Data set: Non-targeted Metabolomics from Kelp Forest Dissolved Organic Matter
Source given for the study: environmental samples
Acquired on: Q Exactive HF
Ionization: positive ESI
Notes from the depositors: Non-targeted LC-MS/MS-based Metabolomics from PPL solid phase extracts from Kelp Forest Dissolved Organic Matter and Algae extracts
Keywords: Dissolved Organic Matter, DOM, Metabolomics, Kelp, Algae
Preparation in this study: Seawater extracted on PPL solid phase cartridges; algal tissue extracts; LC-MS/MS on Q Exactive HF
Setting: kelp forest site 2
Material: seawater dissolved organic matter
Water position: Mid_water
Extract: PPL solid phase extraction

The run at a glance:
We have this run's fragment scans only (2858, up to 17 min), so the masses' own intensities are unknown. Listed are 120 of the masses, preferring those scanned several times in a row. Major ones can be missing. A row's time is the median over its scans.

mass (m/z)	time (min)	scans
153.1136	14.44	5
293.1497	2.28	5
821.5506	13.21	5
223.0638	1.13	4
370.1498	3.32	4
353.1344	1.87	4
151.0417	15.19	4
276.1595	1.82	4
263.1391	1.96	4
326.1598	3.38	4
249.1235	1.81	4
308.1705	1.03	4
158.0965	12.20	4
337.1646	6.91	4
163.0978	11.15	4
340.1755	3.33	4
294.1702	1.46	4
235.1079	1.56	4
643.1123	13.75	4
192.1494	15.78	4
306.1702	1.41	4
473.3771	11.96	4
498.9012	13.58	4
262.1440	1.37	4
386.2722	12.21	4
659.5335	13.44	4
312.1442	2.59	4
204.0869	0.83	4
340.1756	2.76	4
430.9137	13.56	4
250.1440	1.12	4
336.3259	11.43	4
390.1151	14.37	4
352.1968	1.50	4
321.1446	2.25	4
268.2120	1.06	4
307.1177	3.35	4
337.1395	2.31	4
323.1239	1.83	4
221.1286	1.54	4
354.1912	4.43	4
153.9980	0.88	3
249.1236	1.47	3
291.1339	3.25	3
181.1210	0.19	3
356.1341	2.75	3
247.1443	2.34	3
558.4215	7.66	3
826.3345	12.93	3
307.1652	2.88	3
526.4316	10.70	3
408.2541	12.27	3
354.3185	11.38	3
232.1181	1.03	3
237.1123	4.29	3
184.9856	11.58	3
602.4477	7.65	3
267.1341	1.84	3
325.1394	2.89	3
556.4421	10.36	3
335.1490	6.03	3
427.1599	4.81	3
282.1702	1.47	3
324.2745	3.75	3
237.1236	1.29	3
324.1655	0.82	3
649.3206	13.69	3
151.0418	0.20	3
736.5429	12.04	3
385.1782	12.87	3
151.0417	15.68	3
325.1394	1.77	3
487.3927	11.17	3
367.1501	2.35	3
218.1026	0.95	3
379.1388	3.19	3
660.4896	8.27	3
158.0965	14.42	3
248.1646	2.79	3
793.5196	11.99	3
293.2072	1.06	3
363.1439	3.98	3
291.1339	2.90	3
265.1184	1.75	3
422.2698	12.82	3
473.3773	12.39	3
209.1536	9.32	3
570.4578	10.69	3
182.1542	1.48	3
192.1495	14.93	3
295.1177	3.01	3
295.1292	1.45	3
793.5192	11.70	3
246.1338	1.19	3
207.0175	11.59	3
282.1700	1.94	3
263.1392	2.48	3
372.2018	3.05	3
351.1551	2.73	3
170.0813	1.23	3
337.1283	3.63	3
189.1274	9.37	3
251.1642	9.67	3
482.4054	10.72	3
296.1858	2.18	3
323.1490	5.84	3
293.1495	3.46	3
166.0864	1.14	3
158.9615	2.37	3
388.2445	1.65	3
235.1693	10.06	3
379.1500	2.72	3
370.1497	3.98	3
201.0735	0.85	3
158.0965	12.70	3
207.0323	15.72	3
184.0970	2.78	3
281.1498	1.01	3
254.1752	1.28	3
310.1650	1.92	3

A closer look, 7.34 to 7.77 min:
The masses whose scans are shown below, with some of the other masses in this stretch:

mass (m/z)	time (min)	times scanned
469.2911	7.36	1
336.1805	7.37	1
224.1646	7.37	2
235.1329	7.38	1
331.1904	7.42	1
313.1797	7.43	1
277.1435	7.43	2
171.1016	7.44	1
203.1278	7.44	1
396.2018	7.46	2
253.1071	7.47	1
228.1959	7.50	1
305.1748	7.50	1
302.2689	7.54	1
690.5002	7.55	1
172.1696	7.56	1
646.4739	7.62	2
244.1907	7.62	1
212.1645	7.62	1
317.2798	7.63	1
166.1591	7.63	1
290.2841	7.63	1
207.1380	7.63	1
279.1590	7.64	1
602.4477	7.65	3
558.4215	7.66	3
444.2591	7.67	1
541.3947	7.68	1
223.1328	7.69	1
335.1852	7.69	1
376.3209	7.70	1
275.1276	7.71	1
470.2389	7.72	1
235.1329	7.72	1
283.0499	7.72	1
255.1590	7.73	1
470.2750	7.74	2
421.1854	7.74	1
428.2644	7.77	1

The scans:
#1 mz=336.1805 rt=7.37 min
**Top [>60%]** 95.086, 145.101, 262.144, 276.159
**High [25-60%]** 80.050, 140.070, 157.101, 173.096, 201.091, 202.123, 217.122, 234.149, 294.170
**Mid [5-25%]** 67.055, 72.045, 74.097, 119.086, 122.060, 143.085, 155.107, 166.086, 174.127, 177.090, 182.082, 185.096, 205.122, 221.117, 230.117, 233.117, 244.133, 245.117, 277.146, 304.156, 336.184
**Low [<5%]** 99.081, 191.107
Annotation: Composition C18H26NO5+; not identified further.
Peak formulas, by exact mass:
  336.184 = C18H26NO5+ (precursor)
  304.156 = C17H22NO4+ (loss of CH4O)
  294.170 = C16H24NO4+ (loss of C2H2O)
  276.159 = C16H22NO3+ (loss of C2H4O2)
  262.144 = C15H20NO3+ (loss of C3H6O2)
  245.117 = C15H17O3+ (loss of C3H9NO2)
  244.133 = C15H18NO2+ (loss of C3H8O3)
  234.149 = C14H20NO2+ (loss of C4H6O3)
  221.117 = C13H17O3+ (loss of C5H9NO2)
  217.122 = C14H17O2+ (loss of C4H9NO3)
  205.122 = C13H17O2+ (loss of C5H9NO3)
  202.123 = C13H16NO+ (loss of C5H10O4)
  201.091 = C13H13O2+ (loss of C5H13NO3)
  191.107 = C12H15O2+ (loss of C6H11NO3)
  185.096 = C13H13O+ (loss of C5H13NO4)
  182.082 = C9H12NO3+ (loss of C9H14O2)
  174.127 = C12H16N+ (loss of C6H10O5)
  173.096 = C12H13O+ (loss of C6H13NO4)
  166.086 = C9H12NO2+ (loss of C9H14O3)
  157.101 = C12H13+ (loss of C6H13NO5)
  155.107 = C9H15O2+ (loss of C9H11NO3)
  145.101 = C11H13+ (loss of C7H13NO5)
  143.085 = C11H11+ (loss of C7H15NO5)
  140.070 = C7H10NO2+ (loss of C11H16O3)
  122.060 = C7H8NO+
  119.086 = C9H11+
  99.081 = C6H11O+
  95.086 = C7H11+
  80.050 = C5H6N+
  74.097 = C4H12N+
  72.045 = C3H6NO+
  67.055 = C5H7+

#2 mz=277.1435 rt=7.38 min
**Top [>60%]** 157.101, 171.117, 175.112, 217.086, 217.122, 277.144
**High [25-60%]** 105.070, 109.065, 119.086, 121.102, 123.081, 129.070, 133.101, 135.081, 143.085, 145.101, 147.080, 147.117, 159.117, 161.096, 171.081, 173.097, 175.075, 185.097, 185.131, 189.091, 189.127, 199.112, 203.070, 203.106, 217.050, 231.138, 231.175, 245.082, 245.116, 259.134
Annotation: Composition C16H21O4+; not identified further.
Peak formulas, by exact mass:
  277.144 = C16H21O4+ (precursor)
  259.134 = C16H19O3+ (loss of H2O)
  231.138 = C15H19O2+ (loss of CH2O2)
  199.112 = C14H15O+ (loss of C2H6O3)
  189.127 = C13H17O+ (loss of C3H4O3)
  189.091 = C12H13O2+ (loss of C4H8O2)
  185.097 = C13H13O+ (loss of C3H8O3)
  175.112 = C12H15O+ (loss of C4H6O3)
  175.075 = C11H11O2+ (loss of C5H10O2)
  173.097 = C12H13O+ (loss of C4H8O3)
  171.117 = C13H15+ (loss of C3H6O4)
  171.081 = C12H11O+ (loss of C4H10O3)
  161.096 = C11H13O+ (loss of C5H8O3)
  159.117 = C12H15+ (loss of C4H6O4)
  157.101 = C12H13+ (loss of C4H8O4)
  147.117 = C11H15+ (loss of C5H6O4)
  147.080 = C10H11O+ (loss of C6H10O3)
  145.101 = C11H13+ (loss of C5H8O4)
  143.085 = C11H11+ (loss of C5H10O4)
  135.081 = C9H11O+ (loss of C7H10O3)
  133.101 = C10H13+ (loss of C6H8O4)
  129.070 = C10H9+ (loss of C6H12O4)
  123.081 = C8H11O+ (loss of C8H10O3)
  121.102 = C9H13+ (loss of C7H8O4)
  119.086 = C9H11+ (loss of C7H10O4)
  109.065 = C7H9O+ (loss of C9H12O3)
  105.070 = C8H9+ (loss of C8H12O4)

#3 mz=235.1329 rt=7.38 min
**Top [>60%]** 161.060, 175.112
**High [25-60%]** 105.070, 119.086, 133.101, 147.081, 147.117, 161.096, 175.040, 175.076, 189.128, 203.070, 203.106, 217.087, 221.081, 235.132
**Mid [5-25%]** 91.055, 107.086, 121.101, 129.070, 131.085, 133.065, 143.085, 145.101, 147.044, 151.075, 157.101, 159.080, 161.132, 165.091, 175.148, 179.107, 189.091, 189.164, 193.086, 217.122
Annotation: Mass differences fit H2O to 217.122, CH4O to 203.106, CH2O2 to 189.128, C2H4O2 to 175.112. Tentative formulas, best first: C14H19O3+ 0.91. Under C14H19O3+: assigned ions: 217.122 C14H17O2+, 193.086 C11H13O3+, 189.128 C13H17O+, 189.091 C12H13O2+, 179.107 C11H15O2+, 175.112 C12H15O+, 175.076 C11H11O2+, 165.091 C10H13O2+, 161.096 C11H13O+, 161.060 C10H9O2+, 159.080 C11H11O+, 157.101 C12H13+, 151.075 C9H11O2+, 147.117 C11H15+, 147.081 C10H11O+, 147.044 C9H7O2+, 145.101 C11H13+, 143.085 C11H11+, 133.101 C10H13+, 133.065 C9H9O+, 131.085 C10H11+, 129.070 C10H9+, 121.101 C9H13+, 119.086 C9H11+, 107.086 C8H11+, 105.070 C8H9+, 91.055 C7H7+. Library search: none.

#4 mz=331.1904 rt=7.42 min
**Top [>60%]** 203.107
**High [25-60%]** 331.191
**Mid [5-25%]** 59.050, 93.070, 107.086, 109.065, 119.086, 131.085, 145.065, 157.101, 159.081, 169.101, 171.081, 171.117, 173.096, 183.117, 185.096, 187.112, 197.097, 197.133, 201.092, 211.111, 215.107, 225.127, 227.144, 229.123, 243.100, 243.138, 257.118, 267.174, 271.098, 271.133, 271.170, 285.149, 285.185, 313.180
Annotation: Likely formula C20H26O4 ([M+H]+, ion C20H27O4+).
Chance of each structure for C20H26O4 [M+H]+:
  15-Hydroxy-7-oxodehydroabietic acid, CC(C)(O)c1ccc2c(c1)C(=O)CC1C(C)(C(=O)O)CCCC21C 27%
  none of these 73%
Peak formulas, by exact mass:
  331.191 = C20H27O4+ (precursor)
  313.180 = C20H25O3+ (loss of H2O)
  285.185 = C19H25O2+ (loss of CH2O2)
  285.149 = C18H21O3+ (loss of C2H6O)
  271.170 = C18H23O2+ (loss of C2H4O2)
  271.133 = C17H19O3+ (loss of C3H8O)
  267.174 = C19H23O+ (loss of CH2O2 + H2O)
  257.118 = C16H17O3+ (loss of C4H10O)
  243.138 = C16H19O2+ (loss of C4H8O2)
  229.123 = C15H17O2+ (loss of C5H10O2)
  227.144 = C16H19O+ (loss of C4H8O3)
  225.127 = C16H17O+ (loss of C4H10O3)
  215.107 = C14H15O2+ (loss of C6H12O2)
  211.111 = C15H15O+ (loss of C5H12O3)
  203.107 = C13H15O2+ (loss of C7H12O2)
  201.092 = C13H13O2+ (loss of C7H14O2)
  197.133 = C15H17+ (loss of C5H10O4)
  197.097 = C14H13O+ (loss of C6H14O3)
  187.112 = C13H15O+ (loss of C7H12O3)
  185.096 = C13H13O+ (loss of C7H14O3)
  183.117 = C14H15+ (loss of C6H12O4)
  173.096 = C12H13O+ (loss of C8H14O3)
  171.117 = C13H15+ (loss of C7H12O4)
  171.081 = C12H11O+ (loss of C8H16O3)
  169.101 = C13H13+ (loss of C7H14O4)
  159.081 = C11H11O+ (loss of C9H16O3)
  157.101 = C12H13+ (loss of C8H14O4)
  145.065 = C10H9O+ (loss of C10H18O3)
  131.085 = C10H11+
  119.086 = C9H11+
  109.065 = C7H9O+
  107.086 = C8H11+
  93.070 = C7H9+
  59.050 = C3H7O+

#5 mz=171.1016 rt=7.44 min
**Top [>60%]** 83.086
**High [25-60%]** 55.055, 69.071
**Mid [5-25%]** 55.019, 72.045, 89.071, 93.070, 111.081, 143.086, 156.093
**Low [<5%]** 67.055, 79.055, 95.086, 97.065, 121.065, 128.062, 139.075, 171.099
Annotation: Composition C9H15O3+; not identified further.
Peak formulas, by exact mass:
  111.081 = C7H11O+ (loss of C2H4O2)
  97.065 = C6H9O+ (loss of C3H6O2)
  93.070 = C7H9+ (loss of C2H6O3)
  83.086 = C6H11+ (loss of C3H4O3)
  69.071 = C5H9+ (loss of C4H6O3)
  55.055 = C4H7+ (loss of C5H8O3)
  55.019 = C3H3O+ (loss of C6H12O2)

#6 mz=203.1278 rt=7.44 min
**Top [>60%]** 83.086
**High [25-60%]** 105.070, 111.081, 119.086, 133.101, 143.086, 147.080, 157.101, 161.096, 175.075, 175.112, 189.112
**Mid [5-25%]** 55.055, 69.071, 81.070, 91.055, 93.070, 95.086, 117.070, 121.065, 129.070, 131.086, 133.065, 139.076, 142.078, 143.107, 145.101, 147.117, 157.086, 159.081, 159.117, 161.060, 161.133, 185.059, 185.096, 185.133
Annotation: Likely formula C10H18O4 ([M+H]+, ion C10H19O4+).

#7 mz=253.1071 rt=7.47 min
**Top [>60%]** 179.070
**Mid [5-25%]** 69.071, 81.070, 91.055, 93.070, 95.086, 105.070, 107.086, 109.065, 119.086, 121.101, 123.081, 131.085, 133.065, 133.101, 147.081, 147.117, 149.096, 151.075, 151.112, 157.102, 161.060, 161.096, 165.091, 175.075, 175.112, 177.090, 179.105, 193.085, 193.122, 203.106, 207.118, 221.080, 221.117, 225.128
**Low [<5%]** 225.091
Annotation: Likely formula C13H16O5 ([M+H]+, ion C13H17O5+).
Peak formulas, by exact mass:
  179.070 = C10H11O3+ (loss of C3H6O2)
  175.112 = C12H15O+ (loss of CH2O4)
  175.075 = C11H11O2+ (loss of C2H6O3)
  165.091 = C10H13O2+ (loss of C3H4O3)
  161.096 = C11H13O+ (loss of C2H4O4)
  161.060 = C10H9O2+ (loss of C3H8O3)
  157.102 = C12H13+ (loss of CH4O5)
  151.112 = C10H15O+ (loss of C3H2O4)
  151.075 = C9H11O2+ (loss of C4H6O3)
  149.096 = C10H13O+ (loss of C3H4O4)
  147.117 = C11H15+ (loss of C2H2O5)
  147.081 = C10H11O+ (loss of C3H6O4)
  133.101 = C10H13+ (loss of C3H4O5)
  133.065 = C9H9O+ (loss of C4H8O4)
  131.085 = C10H11+ (loss of C3H6O5)
  123.081 = C8H11O+ (loss of C5H6O4)
  121.101 = C9H13+ (loss of C4H4O5)
  119.086 = C9H11+ (loss of C4H6O5)
  109.065 = C7H9O+ (loss of C6H8O4)
  107.086 = C8H11+ (loss of C5H6O5)
  105.070 = C8H9+ (loss of C5H8O5)
  95.086 = C7H11+ (loss of C6H6O5)
  93.070 = C7H9+ (loss of C6H8O5)
  91.055 = C7H7+ (loss of C6H10O5)
  81.070 = C6H9+ (loss of C7H8O5)
  69.071 = C5H9+ (loss of C8H8O5)

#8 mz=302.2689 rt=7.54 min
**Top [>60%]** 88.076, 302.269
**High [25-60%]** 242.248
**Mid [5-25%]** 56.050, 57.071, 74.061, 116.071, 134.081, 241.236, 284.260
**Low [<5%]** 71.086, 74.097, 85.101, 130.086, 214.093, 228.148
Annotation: Composition C17H36NO3+; not identified further. Likely class: Carboxylic acids and derivatives.
Peak formulas, by exact mass:
  302.269 = C17H36NO3+ (precursor)
  284.260 = C17H34NO2+ (loss of H2O)
  242.248 = C15H32NO+ (loss of C2H4O2)
  134.081 = C5H12NO3+ (loss of C12H24)
  116.071 = C5H10NO2+ (loss of C12H26O)
  88.076 = C4H10NO+
  74.061 = C3H8NO+
  71.086 = C5H11+
  57.071 = C4H9+
  56.050 = C3H6N+

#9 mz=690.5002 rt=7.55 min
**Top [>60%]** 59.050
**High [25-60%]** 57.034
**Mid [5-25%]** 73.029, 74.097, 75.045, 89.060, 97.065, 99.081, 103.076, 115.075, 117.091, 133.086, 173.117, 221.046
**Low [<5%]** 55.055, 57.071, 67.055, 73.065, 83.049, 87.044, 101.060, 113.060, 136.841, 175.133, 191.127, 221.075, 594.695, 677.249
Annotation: Tentative composition C33H72NO13+. This spectrum alone may not be enough to confirm it.
Peak formulas, by exact mass:
  173.117 = C9H17O3+
  133.086 = C6H13O3+
  117.091 = C6H13O2+
  115.075 = C6H11O2+
  113.060 = C6H9O2+
  103.076 = C5H11O2+
  99.081 = C6H11O+
  97.065 = C6H9O+
  89.060 = C4H9O2+
  75.045 = C3H7O2+
  73.029 = C3H5O2+
  59.050 = C3H7O+
  57.034 = C3H5O+

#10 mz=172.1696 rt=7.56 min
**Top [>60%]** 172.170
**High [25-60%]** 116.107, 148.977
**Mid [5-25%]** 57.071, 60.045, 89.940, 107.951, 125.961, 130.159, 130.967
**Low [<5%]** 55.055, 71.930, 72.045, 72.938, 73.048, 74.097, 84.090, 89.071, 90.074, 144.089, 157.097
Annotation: Composition C10H22NO+; not identified further. Likely class: Carboxylic acids and derivatives.
Peak formulas, by exact mass:
  172.170 = C10H22NO+ (precursor)
  130.159 = C8H20N+ (loss of C2H2O)
  116.107 = C6H14NO+ (loss of C4H8)
  74.097 = C4H12N+ (loss of C6H10O)
  72.045 = C3H6NO+ (loss of C7H16)
  60.045 = C2H6NO+ (loss of C8H16)
  57.071 = C4H9+ (loss of C6H13NO)

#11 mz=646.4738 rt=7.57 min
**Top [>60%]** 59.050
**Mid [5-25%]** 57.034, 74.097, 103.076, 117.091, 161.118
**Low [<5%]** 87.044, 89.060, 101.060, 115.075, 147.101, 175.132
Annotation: Likely formula C31H64O12 ([M+NH4]+, ion C31H68NO12+). Likely class: Organooxygen compounds.
Peak formulas, by exact mass:
  161.118 = C8H17O3+
  117.091 = C6H13O2+
  103.076 = C5H11O2+
  101.060 = C5H9O2+
  59.050 = C3H7O+
  57.034 = C3H5O+

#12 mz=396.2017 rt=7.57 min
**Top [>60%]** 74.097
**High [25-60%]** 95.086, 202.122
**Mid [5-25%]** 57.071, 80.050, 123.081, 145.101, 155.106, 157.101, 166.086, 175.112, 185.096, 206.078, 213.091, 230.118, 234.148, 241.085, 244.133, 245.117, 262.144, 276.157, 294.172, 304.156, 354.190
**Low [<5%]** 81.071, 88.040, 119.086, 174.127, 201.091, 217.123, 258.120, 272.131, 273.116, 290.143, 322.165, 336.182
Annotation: Composition C20H30NO7+; not identified further. Likely class: Carboxylic acids and derivatives.
Peak formulas, by exact mass:
  336.182 = C18H26NO5+ (loss of C2H4O2)
  322.165 = C17H24NO5+ (loss of C3H6O2)
  262.144 = C15H20NO3+ (loss of C5H10O4)
  245.117 = C15H17O3+ (loss of C5H13NO4)
  244.133 = C15H18NO2+ (loss of C5H12O5)
  230.118 = C14H16NO2+ (loss of C6H14O5)
  217.123 = C14H17O2+ (loss of C6H13NO5)
  213.091 = C14H13O2+
  202.122 = C13H16NO+ (loss of C7H14O6)
  201.091 = C13H13O2+ (loss of C7H17NO5)
  185.096 = C13H13O+
  175.112 = C12H15O+
  174.127 = C12H16N+
  166.086 = C9H12NO2+
  157.101 = C12H13+
  145.101 = C11H13+
  123.081 = C8H11O+
  119.086 = C9H11+
  95.086 = C7H11+
  88.040 = C3H6NO2+
  81.071 = C6H9+
  80.050 = C5H6N+
  74.097 = C4H12N+
  57.071 = C4H9+

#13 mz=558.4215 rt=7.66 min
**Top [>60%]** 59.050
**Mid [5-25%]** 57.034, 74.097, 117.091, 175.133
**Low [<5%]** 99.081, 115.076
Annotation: [M+NH4]+ of C27H56O10, probably PPG (9), CC(O)COC(C)COC(C)COC(C)COC(C)COC(C)COC(C)COC(C)COC(C)CO. Likely class: Organooxygen compounds.
Chance of each structure for C27H56O10 [M+NH4]+:
  PPG (9), CC(O)COC(C)COC(C)COC(C)COC(C)COC(C)COC(C)COC(C)COC(C)CO 86%
  none of these 14%
Peak formulas, by exact mass:
  175.133 = C9H19O3+
  117.091 = C6H13O2+
  59.050 = C3H7O+
  57.034 = C3H5O+

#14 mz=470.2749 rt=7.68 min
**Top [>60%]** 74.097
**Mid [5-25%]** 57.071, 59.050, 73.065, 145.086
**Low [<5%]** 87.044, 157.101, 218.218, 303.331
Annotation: Tentative formulas, best first: C24H40NO8+ 0.80. Under C24H40NO8+: peaks explained: 145.086 C7H13O3+, 73.065 C4H9O+, 59.050 C3H7O+, 57.071 C4H9+. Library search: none.

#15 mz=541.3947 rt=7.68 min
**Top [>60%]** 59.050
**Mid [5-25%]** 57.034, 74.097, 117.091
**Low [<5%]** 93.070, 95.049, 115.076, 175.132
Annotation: Elutes with scan 13, and together they fit one molecule, C27H56O10, as [M+NH4]+ there and [M+H]+ here. [M+H]+ of C27H56O10, probably PPG (9), CC(O)COC(C)COC(C)COC(C)COC(C)COC(C)COC(C)COC(C)COC(C)CO. Likely class: Organooxygen compounds.
Chance of each structure for C27H56O10 [M+H]+:
  PPG (9), CC(O)COC(C)COC(C)COC(C)COC(C)COC(C)COC(C)COC(C)COC(C)CO 71%
  none of these 29%
Peak formulas, by exact mass:
  117.091 = C6H13O2+
  59.050 = C3H7O+
  57.034 = C3H5O+

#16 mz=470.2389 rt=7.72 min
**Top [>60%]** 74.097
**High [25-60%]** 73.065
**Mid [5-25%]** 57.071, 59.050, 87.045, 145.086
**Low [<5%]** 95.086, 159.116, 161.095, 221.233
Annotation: Fragments with one fitting formula: 145.086 C7H13O3+, 87.045 C4H7O2+, 74.097 C4H12N+, 73.065 C4H9O+. Formula: undetermined. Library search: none.

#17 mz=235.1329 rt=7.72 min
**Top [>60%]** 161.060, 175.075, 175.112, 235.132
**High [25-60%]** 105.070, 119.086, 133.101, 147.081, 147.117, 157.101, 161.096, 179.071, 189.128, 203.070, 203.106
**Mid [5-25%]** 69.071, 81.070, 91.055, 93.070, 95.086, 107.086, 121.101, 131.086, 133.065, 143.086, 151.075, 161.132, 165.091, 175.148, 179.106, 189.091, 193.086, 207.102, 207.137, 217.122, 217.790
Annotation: Mass differences fit CH4O to 203.106, CH2O2 to 189.128, C4H8 to 179.071, C2H4O2 to 175.112. Fragments with one fitting formula: 161.096 C11H13O+, 147.081 C10H11O+, 143.086 C11H11+, 133.101 C10H13+, 131.086 C10H11+, 121.101 C9H13+, 119.086 C9H11+, 107.086 C8H11+, 105.070 C8H9+, 95.086 C7H11+, 93.070 C7H9+, 91.055 C7H7+, 81.070 C6H9+, 69.071 C5H9+. Formula: undetermined. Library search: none.

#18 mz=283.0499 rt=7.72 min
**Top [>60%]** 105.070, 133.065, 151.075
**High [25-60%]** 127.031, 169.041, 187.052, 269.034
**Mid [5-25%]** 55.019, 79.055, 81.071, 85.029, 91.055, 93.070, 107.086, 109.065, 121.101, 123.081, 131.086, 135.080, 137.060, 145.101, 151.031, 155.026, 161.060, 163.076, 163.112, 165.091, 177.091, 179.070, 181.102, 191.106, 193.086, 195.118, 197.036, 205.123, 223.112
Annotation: Fragments with one fitting formula: 133.065 C9H9O+, 131.086 C10H11+, 123.081 C8H11O+, 109.065 C7H9O+, 107.086 C8H11+, 105.070 C8H9+, 93.070 C7H9+, 91.055 C7H7+, 85.029 C4H5O2+, 81.071 C6H9+, 79.055 C6H7+. Tentative formulas, best first: C9H17O6P2+ 0.11. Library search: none.

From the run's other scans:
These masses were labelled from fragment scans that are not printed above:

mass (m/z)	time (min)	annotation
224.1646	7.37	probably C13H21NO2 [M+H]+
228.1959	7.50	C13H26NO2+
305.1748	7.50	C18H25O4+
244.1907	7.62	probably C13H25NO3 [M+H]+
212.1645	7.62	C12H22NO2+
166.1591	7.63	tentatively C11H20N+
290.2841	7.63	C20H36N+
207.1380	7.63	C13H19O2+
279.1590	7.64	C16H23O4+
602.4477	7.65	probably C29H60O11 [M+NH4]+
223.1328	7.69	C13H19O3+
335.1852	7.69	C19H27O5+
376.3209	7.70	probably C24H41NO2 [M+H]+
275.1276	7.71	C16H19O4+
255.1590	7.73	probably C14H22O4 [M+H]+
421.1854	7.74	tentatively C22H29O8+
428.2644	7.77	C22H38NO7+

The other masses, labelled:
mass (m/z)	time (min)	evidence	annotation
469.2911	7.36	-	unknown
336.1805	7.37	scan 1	C18H26NO5+
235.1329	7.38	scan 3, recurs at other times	unknown (perhaps background, or a peak's tail)
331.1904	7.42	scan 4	probably C20H26O4 [M+H]+
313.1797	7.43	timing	probably [M+H-H2O]+ of the molecule that gives 331.1904 (C20H26O4)
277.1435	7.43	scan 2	C16H21O4+
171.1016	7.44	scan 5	C9H15O3+
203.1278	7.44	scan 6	probably C10H18O4 [M+H]+
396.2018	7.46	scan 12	C20H30NO7+
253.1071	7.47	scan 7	probably C13H16O5 [M+H]+
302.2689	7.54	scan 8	C17H36NO3+
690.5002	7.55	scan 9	tentatively C33H72NO13+
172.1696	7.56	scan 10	C10H22NO+
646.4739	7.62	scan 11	probably C31H64O12 [M+NH4]+
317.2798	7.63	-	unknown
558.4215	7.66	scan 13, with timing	probably [M+NH4]+ of the molecule that gives 541.3947 (likely PPG (9)), usually a lab contaminant
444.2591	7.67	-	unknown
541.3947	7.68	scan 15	likely PPG (9), C27H56O10 [M+H]+, usually a lab contaminant
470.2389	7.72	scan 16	unknown
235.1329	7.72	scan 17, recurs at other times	unknown (perhaps background, or a peak's tail)
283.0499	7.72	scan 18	unknown
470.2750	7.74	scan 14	unknown

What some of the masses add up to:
- At 7.42 min, 2 masses probably come from one molecule, C20H26O4: 331.1904 [M+H]+ and 313.1797 [M+H-H2O]+.
- At 7.68 min, 2 masses probably come from one molecule, likely PPG (9) (C27H56O10), usually a lab contaminant: 541.3947 [M+H]+ and 558.4215 [M+NH4]+.